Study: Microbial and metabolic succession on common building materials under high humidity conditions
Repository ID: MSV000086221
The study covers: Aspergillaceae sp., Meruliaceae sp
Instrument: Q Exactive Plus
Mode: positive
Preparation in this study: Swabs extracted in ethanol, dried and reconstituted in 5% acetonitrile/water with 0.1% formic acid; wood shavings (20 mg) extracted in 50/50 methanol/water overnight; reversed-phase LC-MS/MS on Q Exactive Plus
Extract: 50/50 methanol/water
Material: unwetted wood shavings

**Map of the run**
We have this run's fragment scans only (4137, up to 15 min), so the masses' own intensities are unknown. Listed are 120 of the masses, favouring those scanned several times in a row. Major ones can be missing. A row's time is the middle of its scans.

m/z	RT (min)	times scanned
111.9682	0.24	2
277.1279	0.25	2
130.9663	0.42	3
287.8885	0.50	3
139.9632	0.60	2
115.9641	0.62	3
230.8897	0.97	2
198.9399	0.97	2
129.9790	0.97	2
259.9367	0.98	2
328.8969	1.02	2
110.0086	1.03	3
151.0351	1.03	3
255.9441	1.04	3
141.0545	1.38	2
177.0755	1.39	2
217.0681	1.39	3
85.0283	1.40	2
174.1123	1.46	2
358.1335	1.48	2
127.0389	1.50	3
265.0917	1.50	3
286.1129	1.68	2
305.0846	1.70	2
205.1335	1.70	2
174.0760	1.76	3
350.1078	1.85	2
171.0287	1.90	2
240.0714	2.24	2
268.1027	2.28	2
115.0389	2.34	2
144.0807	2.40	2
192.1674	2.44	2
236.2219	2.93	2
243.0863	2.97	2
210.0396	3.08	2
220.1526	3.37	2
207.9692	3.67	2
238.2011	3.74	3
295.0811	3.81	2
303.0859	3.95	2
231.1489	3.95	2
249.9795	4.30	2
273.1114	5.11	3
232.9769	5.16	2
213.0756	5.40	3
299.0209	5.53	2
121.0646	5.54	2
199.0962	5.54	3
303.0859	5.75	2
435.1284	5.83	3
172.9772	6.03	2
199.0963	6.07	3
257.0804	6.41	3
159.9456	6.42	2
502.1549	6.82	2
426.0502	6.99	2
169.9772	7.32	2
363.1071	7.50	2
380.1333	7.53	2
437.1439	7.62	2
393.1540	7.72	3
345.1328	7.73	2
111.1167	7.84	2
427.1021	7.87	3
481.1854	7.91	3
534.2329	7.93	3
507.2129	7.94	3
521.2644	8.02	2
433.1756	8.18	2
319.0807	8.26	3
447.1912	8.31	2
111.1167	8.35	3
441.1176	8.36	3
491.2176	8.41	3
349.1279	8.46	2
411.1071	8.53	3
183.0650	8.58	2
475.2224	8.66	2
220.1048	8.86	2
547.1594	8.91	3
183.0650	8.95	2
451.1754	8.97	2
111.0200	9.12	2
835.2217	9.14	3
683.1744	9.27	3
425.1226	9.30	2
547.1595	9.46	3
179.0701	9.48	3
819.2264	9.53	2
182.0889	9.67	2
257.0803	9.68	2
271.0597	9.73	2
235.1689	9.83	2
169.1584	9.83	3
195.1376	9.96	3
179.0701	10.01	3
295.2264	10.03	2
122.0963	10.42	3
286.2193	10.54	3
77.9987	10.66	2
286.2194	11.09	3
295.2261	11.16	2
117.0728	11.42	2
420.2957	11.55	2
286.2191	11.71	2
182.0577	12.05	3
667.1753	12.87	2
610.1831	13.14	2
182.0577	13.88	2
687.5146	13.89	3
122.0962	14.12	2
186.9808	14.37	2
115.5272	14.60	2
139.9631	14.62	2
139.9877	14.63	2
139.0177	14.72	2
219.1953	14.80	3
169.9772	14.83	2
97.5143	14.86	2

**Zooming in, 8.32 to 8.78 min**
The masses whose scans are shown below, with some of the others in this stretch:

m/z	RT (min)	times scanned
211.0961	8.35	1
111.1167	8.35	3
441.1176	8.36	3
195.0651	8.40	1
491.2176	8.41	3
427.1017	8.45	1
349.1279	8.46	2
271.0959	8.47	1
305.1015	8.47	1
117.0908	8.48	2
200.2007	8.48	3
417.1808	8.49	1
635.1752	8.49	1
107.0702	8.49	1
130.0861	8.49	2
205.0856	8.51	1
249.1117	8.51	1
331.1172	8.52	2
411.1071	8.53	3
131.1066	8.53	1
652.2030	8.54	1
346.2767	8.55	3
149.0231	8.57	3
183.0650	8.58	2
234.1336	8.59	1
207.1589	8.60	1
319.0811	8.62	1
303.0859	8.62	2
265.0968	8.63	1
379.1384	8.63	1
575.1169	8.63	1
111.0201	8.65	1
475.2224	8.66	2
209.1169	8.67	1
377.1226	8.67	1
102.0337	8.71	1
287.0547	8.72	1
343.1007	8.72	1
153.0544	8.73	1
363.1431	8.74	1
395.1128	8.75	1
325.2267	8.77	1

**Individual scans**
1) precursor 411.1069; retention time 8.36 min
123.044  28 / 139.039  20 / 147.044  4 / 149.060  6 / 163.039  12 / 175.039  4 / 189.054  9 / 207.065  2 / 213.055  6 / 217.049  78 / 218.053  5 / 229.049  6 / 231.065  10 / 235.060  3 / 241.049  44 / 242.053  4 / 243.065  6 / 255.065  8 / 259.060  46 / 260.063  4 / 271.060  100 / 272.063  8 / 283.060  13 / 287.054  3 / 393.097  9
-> Ion formula C22H19O8+; adduct and structure open.
Peaks: m/z 393.097 C22H17O7+ | m/z 283.060 C16H11O5+ | m/z 271.060 C15H11O5+ | m/z 259.060 C14H11O5+ | m/z 255.065 C15H11O4+ | m/z 243.065 C14H11O4+ | m/z 241.049 C14H9O4+ | m/z 231.065 C13H11O4+ | m/z 229.049 C13H9O4+ | m/z 217.049 C12H9O4+ | m/z 213.055 C13H9O3+ | m/z 189.054 C11H9O3+ | m/z 163.039 C9H7O3+ | m/z 149.060 C9H9O2+ | m/z 147.044 C9H7O2+ | m/z 139.039 C7H7O3+ | m/z 123.044 C7H7O2+

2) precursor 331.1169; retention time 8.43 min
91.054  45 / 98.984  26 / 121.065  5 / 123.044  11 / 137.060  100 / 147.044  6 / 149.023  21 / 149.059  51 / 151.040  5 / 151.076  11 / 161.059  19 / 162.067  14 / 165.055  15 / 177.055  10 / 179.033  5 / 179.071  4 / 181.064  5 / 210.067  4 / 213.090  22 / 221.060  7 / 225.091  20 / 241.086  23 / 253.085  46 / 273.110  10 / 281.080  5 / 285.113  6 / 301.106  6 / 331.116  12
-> Ion C18H19O6+, likely [M+H]+ of C18H18O6; structure open.
Peaks: m/z 331.116 C18H19O6+ (precursor) | m/z 301.106 C17H17O5+ | m/z 285.113 C17H17O4+ | m/z 281.080 C17H13O4+ | m/z 253.085 C16H13O3+ | m/z 241.086 C15H13O3+ | m/z 225.091 C15H13O2+ | m/z 221.060 C15H9O2+ | m/z 213.090 C14H13O2+ | m/z 181.064 C13H9O+ | m/z 179.071 C10H11O3+ | m/z 179.033 C9H7O4+ | m/z 165.055 C9H9O3+ | m/z 162.067 C10H10O2+• | m/z 161.059 C10H9O2+ | m/z 151.076 C9H11O2+ | m/z 151.040 C8H7O3+ | m/z 149.059 C9H9O2+ | m/z 149.023 C8H5O3+ | m/z 147.044 C9H7O2+ | m/z 137.060 C8H9O2+ | m/z 123.044 C7H7O2+ | m/z 121.065 C8H9O+ | m/z 91.054 C7H7+

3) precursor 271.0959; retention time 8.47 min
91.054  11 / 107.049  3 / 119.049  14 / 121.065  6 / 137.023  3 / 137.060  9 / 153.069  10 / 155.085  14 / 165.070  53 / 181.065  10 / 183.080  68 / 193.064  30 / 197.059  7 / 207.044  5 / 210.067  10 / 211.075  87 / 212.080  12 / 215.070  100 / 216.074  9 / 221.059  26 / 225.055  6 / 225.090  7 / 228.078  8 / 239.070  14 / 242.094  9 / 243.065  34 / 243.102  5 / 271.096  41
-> Ion C16H15O4+, likely [M+H]+ of C16H14O4; structure open.
Structure candidates for C16H14O4 [M+H]+, most likely first: COc1cc(C=Cc2ccc(O)c(C=O)c2)ccc1O, p=34% | COc1cc(C=Cc2ccc(O)cc2)cc(C=O)c1O (in silico), p=3% | something else, p=63%
Peaks: m/z 271.096 C16H15O4+ (precursor) | m/z 243.102 C15H15O3+ | m/z 243.065 C14H11O4+ | m/z 239.070 C15H11O3+ | m/z 225.090 C15H13O2+ | m/z 225.055 C14H9O3+ | m/z 221.059 C15H9O2+ | m/z 215.070 C13H11O3+ | m/z 211.075 C14H11O2+ | m/z 210.067 C14H10O2+• | m/z 197.059 C13H9O2+ | m/z 193.064 C14H9O+ | m/z 183.080 C13H11O+ | m/z 181.065 C13H9O+ | m/z 165.070 C13H9+ | m/z 155.085 C12H11+ | m/z 153.069 C12H9+ | m/z 137.060 C8H9O2+ | m/z 121.065 C8H9O+ | m/z 119.049 C8H7O+ | m/z 91.054 C7H7+

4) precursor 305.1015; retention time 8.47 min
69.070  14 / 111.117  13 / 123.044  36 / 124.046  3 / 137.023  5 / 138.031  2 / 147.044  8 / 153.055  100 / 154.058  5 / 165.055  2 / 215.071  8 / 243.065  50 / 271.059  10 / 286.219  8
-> Ion formula C16H17O6+; adduct and structure open.
Peaks: m/z 271.059 C15H11O5+ | m/z 243.065 C14H11O4+ | m/z 215.071 C13H11O3+ | m/z 153.055 C8H9O3+ | m/z 147.044 C9H7O2+ | m/z 137.023 C7H5O3+ | m/z 123.044 C7H7O2+ | m/z 69.070 C5H9+

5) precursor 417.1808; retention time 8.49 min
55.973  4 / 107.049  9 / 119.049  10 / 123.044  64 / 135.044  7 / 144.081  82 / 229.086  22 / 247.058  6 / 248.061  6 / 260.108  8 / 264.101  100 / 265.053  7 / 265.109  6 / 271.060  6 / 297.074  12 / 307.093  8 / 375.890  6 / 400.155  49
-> Losses from the precursor: NH3 to 400.155. Small ions: 144.081 C10H10N+.

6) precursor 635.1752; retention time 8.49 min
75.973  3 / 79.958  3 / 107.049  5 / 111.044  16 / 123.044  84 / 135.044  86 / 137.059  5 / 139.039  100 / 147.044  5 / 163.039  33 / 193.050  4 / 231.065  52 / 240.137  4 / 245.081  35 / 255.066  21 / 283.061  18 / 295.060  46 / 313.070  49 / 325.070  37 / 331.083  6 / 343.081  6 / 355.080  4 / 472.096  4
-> Ion C33H31O13+, likely [M+H]+ of C33H30O13; structure open. A better scan would help confirm this.
Peaks: m/z 355.080 C19H15O7+ | m/z 343.081 C18H15O7+ | m/z 325.070 C18H13O6+ | m/z 313.070 C17H13O6+ | m/z 295.060 C17H11O5+ | m/z 283.061 C16H11O5+ | m/z 255.066 C15H11O4+ | m/z 245.081 C14H13O4+ | m/z 231.065 C13H11O4+ | m/z 193.050 C10H9O4+ | m/z 163.039 C9H7O3+ | m/z 147.044 C9H7O2+ | m/z 139.039 C7H7O3+ | m/z 137.059 C8H9O2+ | m/z 135.044 C8H7O2+ | m/z 123.044 C7H7O2+ | m/z 111.044 C6H7O2+ | m/z 107.049 C7H7O+

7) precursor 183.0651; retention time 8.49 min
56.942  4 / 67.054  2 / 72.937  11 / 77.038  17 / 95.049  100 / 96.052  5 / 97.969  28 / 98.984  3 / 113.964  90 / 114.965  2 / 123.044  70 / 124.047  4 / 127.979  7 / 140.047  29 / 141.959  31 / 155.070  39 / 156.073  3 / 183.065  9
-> Ion C9H11O4+, likely [M+H]+ of C9H10O4; structure open. Class: Phenols.
Structure candidates for C9H10O4 [M+H]+, most likely first: Syringaldehyde, COc1cc(C=O)cc(OC)c1O, p=38% | something else, p=62%
Peaks: m/z 183.065 C9H11O4+ (precursor) | m/z 155.070 C8H11O3+ | m/z 140.047 C7H8O3+• | m/z 123.044 C7H7O2+ | m/z 95.049 C6H7O+ | m/z 77.038 C6H5+

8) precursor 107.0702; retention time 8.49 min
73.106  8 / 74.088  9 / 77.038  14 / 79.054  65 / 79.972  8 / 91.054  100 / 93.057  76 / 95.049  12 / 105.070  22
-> Ion formula C4H11O3+; adduct and structure open. A better scan would help confirm this. Some main peaks are unassigned, so the spectrum may be mixed.

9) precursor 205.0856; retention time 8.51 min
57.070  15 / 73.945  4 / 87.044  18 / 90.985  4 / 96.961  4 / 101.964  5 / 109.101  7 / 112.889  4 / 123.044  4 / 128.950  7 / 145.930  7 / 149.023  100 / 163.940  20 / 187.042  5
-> Tentatively Monobutyl phthalate, CCCCOC(=O)c1ccccc1C(=O)O (C12H14O4, [M+H-H2O]+).
Structure candidates for C12H14O4 [M+H-H2O]+, most likely first: Monobutyl phthalate, CCCCOC(=O)c1ccccc1C(=O)O, p=52% | something else, p=48%
Peaks: m/z 149.023 C8H5O3+ | m/z 123.044 C7H7O2+ | m/z 87.044 C4H7O2+ | m/z 57.070 C4H9+

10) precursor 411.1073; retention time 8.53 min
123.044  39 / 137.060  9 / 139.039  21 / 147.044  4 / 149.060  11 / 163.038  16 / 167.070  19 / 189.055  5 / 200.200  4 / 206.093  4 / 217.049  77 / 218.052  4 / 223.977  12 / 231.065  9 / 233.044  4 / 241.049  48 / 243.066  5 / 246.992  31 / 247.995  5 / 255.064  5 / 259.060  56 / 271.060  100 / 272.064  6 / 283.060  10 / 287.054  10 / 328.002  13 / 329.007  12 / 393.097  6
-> Ion formula C22H19O8+; adduct and structure open.
Peaks: m/z 393.097 C22H17O7+ | m/z 287.054 C15H11O6+ | m/z 283.060 C16H11O5+ | m/z 271.060 C15H11O5+ | m/z 259.060 C14H11O5+ | m/z 255.064 C15H11O4+ | m/z 243.066 C14H11O4+ | m/z 241.049 C14H9O4+ | m/z 231.065 C13H11O4+ | m/z 217.049 C12H9O4+ | m/z 189.055 C11H9O3+ | m/z 167.070 C9H11O3+ | m/z 163.038 C9H7O3+ | m/z 149.060 C9H9O2+ | m/z 139.039 C7H7O3+ | m/z 137.060 C8H9O2+ | m/z 123.044 C7H7O2+

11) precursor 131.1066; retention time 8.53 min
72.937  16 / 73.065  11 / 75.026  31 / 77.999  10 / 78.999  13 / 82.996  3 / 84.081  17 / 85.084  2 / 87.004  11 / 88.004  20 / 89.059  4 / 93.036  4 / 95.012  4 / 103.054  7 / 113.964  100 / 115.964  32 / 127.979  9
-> Small ions: 84.081 C5H10N+, 73.065 C4H9O+. Often a marker: 84.081 (lysine or pipecolate immonium); isomers are possible.

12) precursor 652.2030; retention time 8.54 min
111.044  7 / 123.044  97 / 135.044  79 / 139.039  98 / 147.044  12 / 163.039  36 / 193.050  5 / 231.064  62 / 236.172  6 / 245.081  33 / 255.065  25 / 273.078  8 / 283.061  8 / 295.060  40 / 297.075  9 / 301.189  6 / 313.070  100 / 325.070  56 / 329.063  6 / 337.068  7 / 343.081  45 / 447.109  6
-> Elutes with scan 6, and the two masses fit one molecule, C33H30O13, as [M+H]+ there and [M+NH4]+ here. Going by this scan only: Small ions: 139.039 C7H7O3+, 123.044 C7H7O2+, 111.044 C6H7O2+. Tentative formulas, best first: C33H34NO13+ 0.41.

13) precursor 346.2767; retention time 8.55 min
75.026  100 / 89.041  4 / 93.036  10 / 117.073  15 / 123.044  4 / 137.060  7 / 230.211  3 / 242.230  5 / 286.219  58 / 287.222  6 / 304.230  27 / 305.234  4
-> Losses from the precursor: C3H6 to 304.230. Tentative formulas, best first: C19H40NO2S+ 0.32.

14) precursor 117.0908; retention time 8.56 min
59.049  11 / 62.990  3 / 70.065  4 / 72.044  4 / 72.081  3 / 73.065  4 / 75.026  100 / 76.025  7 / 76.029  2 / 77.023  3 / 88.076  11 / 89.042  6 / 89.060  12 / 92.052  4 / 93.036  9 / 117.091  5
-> Ion formula C6H13O2+; adduct and structure open. A better scan would help confirm this. Some main peaks are unassigned, so the spectrum may be mixed.

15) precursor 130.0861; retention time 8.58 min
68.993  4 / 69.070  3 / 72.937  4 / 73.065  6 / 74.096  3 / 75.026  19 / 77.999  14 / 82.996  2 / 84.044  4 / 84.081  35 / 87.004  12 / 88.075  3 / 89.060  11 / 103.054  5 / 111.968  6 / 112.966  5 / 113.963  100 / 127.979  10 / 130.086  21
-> Ion C6H12NO2+, likely [M+H]+ of C6H11NO2; structure open. Some main peaks are unassigned, so the spectrum may be mixed.

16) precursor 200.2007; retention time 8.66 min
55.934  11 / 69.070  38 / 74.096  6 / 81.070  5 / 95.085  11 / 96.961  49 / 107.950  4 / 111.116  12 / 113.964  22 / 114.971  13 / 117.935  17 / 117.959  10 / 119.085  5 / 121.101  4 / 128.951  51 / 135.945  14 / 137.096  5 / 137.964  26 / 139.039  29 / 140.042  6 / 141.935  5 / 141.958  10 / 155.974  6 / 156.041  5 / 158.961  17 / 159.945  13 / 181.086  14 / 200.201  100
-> Tentative composition C12H26NO+. A better scan would help confirm this. Some main peaks are unassigned, so the spectrum may be mixed.

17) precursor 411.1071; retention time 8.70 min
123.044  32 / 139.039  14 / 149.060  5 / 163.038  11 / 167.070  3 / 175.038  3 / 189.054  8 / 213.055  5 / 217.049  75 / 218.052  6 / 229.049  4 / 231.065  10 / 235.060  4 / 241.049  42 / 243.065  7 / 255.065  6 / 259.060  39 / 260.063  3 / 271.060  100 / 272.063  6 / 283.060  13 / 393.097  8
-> Ion formula C22H19O8+; adduct and structure open.
Peaks: m/z 393.097 C22H17O7+ | m/z 283.060 C16H11O5+ | m/z 271.060 C15H11O5+ | m/z 259.060 C14H11O5+ | m/z 255.065 C15H11O4+ | m/z 243.065 C14H11O4+ | m/z 241.049 C14H9O4+ | m/z 231.065 C13H11O4+ | m/z 229.049 C13H9O4+ | m/z 217.049 C12H9O4+ | m/z 213.055 C13H9O3+ | m/z 189.054 C11H9O3+ | m/z 163.038 C9H7O3+ | m/z 149.060 C9H9O2+ | m/z 139.039 C7H7O3+ | m/z 123.044 C7H7O2+

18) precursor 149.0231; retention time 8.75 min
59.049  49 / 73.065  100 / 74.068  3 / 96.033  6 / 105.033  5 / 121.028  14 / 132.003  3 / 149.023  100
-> Ion formula C8H5O3+; adduct and structure open. A better scan would help confirm this. Some main peaks are unassigned, so the spectrum may be mixed.

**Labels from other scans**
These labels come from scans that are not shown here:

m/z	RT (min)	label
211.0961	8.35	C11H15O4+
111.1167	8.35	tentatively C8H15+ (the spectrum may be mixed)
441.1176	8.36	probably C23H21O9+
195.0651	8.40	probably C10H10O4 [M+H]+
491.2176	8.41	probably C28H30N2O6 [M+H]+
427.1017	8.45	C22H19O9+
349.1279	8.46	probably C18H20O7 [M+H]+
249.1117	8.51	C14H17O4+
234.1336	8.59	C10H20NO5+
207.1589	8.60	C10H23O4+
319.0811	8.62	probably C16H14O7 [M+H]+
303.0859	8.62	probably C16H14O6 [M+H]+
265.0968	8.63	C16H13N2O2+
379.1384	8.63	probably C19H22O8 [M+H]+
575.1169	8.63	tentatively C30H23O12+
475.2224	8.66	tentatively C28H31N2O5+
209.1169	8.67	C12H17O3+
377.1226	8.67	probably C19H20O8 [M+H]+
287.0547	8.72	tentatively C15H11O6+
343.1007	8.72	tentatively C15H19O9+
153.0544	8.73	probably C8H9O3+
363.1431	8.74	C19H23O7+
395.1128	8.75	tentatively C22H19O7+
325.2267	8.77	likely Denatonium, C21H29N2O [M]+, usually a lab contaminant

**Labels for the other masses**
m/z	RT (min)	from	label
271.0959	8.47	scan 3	probably C16H14O4 [M+H]+
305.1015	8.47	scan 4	C16H17O6+
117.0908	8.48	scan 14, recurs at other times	probably C6H13O2+ (the spectrum may be mixed) (perhaps background, or a peak's tail)
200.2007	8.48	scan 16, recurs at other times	tentatively C12H26NO+ (the spectrum may be mixed) (perhaps background, or a peak's tail)
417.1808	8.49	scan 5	unknown
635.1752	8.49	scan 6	probably C33H30O13 [M+H]+
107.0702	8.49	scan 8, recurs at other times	probably C4H11O3+ (the spectrum may be mixed) (perhaps background, or a peak's tail)
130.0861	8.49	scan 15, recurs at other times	probably C6H11NO2 [M+H]+ (the spectrum may be mixed) (perhaps background, or a peak's tail)
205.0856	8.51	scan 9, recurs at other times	tentatively Monobutyl phthalate, C12H14O4 [M+H-H2O]+, usually a lab contaminant (perhaps background, or a peak's tail)
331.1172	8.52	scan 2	probably C18H18O6 [M+H]+
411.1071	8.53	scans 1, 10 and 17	C22H19O8+
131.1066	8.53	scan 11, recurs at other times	unknown (perhaps background, or a peak's tail)
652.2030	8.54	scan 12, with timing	probably [M+NH4]+ of the molecule that gives 635.1752 (C33H30O13)
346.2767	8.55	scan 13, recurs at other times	unknown (perhaps background, or a peak's tail)
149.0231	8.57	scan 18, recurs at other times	probably C8H5O3+ (the spectrum may be mixed) (perhaps background, or a peak's tail)
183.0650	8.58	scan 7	probably C9H10O4 [M+H]+
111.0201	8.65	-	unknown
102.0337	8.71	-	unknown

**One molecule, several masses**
- At 8.49 min, 2 masses probably come from one molecule, C33H30O13: 635.1752 [M+H]+ and 652.2030 [M+NH4]+.